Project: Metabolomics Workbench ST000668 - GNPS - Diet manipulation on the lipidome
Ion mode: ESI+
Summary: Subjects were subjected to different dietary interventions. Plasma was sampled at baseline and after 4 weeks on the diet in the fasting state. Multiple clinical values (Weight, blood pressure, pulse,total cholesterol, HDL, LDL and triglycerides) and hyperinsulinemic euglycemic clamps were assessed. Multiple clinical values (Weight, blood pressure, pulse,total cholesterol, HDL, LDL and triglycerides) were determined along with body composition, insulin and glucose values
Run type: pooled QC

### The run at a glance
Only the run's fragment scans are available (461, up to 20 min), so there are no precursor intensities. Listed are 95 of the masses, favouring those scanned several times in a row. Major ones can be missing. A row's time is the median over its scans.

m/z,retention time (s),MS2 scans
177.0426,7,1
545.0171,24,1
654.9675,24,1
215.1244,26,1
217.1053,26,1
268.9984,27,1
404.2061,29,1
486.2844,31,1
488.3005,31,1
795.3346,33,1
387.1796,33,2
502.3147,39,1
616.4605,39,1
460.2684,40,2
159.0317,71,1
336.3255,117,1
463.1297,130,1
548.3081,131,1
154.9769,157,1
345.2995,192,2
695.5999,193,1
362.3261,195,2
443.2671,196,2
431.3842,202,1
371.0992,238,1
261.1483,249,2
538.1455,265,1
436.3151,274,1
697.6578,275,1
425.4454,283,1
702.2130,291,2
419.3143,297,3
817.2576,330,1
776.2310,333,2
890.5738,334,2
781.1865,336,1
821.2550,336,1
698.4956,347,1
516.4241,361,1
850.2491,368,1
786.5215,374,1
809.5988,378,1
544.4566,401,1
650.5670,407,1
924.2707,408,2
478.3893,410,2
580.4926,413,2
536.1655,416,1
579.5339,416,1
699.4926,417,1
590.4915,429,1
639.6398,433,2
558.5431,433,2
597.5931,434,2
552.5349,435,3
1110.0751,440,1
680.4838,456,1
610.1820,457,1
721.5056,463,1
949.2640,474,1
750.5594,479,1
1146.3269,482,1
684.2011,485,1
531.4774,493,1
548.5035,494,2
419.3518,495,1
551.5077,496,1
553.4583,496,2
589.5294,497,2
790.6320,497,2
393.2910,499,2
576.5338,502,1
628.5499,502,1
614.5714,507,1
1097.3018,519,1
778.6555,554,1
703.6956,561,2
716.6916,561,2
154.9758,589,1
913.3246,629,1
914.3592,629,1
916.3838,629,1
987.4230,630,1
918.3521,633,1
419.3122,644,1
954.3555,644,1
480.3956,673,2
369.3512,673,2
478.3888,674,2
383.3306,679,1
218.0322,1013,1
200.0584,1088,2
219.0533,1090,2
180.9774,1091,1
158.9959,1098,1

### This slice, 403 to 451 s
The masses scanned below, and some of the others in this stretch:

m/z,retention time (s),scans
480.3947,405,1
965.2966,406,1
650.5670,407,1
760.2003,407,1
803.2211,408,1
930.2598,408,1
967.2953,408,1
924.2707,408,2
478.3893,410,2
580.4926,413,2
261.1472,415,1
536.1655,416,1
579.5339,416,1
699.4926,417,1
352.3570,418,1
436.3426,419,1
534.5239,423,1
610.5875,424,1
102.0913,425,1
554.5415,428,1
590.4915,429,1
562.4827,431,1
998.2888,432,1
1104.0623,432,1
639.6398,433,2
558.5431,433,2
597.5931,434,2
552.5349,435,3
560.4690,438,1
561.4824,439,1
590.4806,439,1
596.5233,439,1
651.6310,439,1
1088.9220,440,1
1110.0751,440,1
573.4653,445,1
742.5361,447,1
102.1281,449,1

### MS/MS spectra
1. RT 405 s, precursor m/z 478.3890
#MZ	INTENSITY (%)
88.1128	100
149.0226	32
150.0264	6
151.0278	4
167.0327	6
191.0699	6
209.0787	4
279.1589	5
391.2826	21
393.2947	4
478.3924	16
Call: Peaks explained: 391.2826 C24H39O4+, 279.1589 C16H23O4+, 191.0699 C11H11O3+, 167.0327 C8H7O4+, 149.0226 C8H5O3+, 88.1128 C5H14N+. Ion formula probably C29H52NO4+. Estimated probability 0.83.

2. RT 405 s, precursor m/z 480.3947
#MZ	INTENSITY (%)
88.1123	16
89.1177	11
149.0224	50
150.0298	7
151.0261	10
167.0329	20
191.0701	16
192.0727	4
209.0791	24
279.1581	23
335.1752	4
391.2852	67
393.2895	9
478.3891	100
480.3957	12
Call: Ion formula probably C29H52NO4+. What was isolated is the M+2 isotope of that ion. Estimated probability 0.71.

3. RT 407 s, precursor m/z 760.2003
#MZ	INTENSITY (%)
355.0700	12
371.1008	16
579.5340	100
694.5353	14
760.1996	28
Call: Reads as siloxane background ion. This scan alone may not settle the call. Estimated probability 0.93.

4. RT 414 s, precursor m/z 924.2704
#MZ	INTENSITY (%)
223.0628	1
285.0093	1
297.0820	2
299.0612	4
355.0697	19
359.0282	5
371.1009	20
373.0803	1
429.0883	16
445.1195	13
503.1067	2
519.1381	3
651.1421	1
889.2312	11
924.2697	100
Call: Reads as siloxane background ion. Estimated probability 0.95.

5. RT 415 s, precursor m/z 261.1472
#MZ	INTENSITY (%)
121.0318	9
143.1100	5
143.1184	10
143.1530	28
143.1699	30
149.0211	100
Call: Ion formula probably C16H21O3+. This ion alone may not settle the call. Much of the strong signal is not assigned to this ion.

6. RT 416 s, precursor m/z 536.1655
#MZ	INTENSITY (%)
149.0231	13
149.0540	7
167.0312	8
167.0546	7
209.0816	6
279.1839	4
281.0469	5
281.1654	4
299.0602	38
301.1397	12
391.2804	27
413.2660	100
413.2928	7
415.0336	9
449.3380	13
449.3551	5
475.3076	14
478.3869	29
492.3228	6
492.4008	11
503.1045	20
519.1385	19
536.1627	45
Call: Reads as siloxane background ion. This scan alone may not settle the call. Estimated probability 0.93.

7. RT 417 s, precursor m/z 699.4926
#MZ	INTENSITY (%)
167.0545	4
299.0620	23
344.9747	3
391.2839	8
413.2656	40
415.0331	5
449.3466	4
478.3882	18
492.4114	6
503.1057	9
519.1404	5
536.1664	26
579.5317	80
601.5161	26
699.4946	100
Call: Assigned product ions: 601.5161 C37H70NaO4+, 579.5317 C35H72NaO4+, 413.2656 C19H42O7P+. Tentatively the lipid PA 34:0 (C37H73O8P, [M+Na]+). Estimated probability 0.58.

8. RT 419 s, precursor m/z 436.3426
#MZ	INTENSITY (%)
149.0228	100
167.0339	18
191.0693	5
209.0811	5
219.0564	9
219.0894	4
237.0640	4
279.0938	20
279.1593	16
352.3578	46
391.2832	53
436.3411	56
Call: Ion formula probably C26H46NO4+. Estimated probability 0.54.

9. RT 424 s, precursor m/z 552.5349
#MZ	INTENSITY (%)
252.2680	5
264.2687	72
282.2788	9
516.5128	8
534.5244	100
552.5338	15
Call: Fragment formulas: 534.5244 C35H68NO2+, 264.2687 C18H34N+. ceramide; Cer 18:1;O2/17:0; C35H69NO3; [M+H]+.

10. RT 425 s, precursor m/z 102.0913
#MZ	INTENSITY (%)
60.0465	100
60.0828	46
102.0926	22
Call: Ion formula probably C5H12NO+. Much of the strong signal is not assigned to this ion.

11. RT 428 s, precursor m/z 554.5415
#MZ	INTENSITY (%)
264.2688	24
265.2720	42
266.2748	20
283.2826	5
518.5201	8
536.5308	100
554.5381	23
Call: Ion formula probably C35H70NO3+. What was isolated is the M+2 isotope of that ion.

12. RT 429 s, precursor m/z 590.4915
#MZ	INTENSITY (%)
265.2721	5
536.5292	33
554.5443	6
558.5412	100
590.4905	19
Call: Ion formula probably C35H69KNO3+. This ion alone may not settle the call. Much of the strong signal is not assigned to this ion.

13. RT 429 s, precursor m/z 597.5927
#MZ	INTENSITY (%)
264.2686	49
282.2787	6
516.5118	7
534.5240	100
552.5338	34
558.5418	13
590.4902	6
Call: Peaks explained: 552.5338 C35H70NO3+, 534.5240 C35H68NO2+, 516.5118 C35H66NO+, 264.2686 C18H34N+. Likely the lipid Cer 37:1;O2 (C37H73NO3, [M+NH4]+). Estimated probability 0.81.

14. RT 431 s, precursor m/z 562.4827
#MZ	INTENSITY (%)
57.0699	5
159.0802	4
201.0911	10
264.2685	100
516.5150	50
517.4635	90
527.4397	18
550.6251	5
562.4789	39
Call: Assigned product ions: 517.4635 C34H61O3+, 264.2685 C18H34N+. Ion formula probably C35H64NO4+. Estimated probability 0.54.

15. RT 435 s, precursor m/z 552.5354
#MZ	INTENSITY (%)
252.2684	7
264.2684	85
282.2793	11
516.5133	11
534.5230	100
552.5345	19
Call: Assigned ions: 534.5230 C35H68NO2+, 516.5133 C35H66NO+, 282.2793 C18H36NO+, 264.2684 C18H34N+. Cer 18:1;O2/17:0, C35H69NO3, [M+H]+; ceramide by its class-specific fragments.

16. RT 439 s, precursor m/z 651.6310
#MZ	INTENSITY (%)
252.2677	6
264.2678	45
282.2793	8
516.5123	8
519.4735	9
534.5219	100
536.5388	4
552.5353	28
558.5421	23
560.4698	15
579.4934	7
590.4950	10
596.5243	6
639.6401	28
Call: Reads as inorganic or metal-containing ion. Estimated probability 0.80.

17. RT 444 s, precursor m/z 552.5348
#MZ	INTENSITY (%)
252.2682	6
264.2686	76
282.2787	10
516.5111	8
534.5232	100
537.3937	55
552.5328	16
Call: Assigned product ions: 534.5232 C35H68NO2+, 264.2686 C18H34N+. [M+H]+ of Cer 18:1;O2/17:0, C35H69NO3 (rule-based lipid annotation).

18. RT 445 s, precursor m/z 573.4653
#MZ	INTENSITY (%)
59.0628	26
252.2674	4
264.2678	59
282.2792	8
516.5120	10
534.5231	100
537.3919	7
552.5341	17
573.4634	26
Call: Ion formula C35H66KO3+; adduct and structure open. This ion alone may not settle the call. Much of the strong signal is not assigned to this ion.

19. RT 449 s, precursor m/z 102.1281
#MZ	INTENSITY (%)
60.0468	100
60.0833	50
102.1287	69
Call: Ion formula probably C6H16N+. Much of the strong signal is not assigned to this ion.

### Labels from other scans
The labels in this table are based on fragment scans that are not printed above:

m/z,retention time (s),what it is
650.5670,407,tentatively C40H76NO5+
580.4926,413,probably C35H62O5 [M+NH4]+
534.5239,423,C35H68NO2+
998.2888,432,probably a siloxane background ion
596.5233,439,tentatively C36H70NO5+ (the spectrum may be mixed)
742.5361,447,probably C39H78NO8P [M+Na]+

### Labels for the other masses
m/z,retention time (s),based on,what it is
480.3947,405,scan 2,perhaps an isotope peak of C29H52NO4+
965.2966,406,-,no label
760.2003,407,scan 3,probably a siloxane background ion
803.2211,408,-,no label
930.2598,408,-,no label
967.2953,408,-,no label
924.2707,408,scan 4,probably a siloxane background ion
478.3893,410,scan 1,tentatively C29H52NO4+
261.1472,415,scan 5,tentatively C16H21O3+ (the spectrum may be mixed)
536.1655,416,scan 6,probably a siloxane background ion
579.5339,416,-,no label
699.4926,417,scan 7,"tentatively PA 34:0, C37H73O8P [M+Na]+"
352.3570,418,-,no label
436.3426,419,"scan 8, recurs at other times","tentatively C26H46NO4+ (perhaps background, or a peak's tail)"
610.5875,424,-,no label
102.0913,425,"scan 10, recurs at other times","tentatively C5H12NO+ (the spectrum may be mixed) (perhaps background, or a peak's tail)"
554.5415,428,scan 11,perhaps an isotope peak of C35H70NO3+
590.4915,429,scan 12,tentatively C35H69KNO3+ (the spectrum may be mixed)
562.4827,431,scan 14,tentatively C35H64NO4+
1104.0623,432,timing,probably [2M+H]+ of the molecule that gives 552.5349 (Cer 18:1;O2/17:0)
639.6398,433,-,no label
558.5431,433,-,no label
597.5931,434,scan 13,"likely Cer 37:1;O2, C37H73NO3 [M+NH4]+"
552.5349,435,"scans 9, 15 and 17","Cer 18:1;O2/17:0, C35H69NO3 [M+H]+"
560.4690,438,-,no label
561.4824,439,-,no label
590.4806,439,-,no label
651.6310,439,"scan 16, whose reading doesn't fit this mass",no label
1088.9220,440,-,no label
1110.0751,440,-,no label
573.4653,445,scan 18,probably C35H66KO3+ (the spectrum may be mixed)
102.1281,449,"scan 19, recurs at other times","tentatively C6H16N+ (the spectrum may be mixed) (perhaps background, or a peak's tail)"

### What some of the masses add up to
- At 435 s, 2 masses probably come from one molecule, Cer 18:1;O2/17:0 (C35H69NO3): 552.5349 [M+H]+ and 1104.0623 [2M+H]+.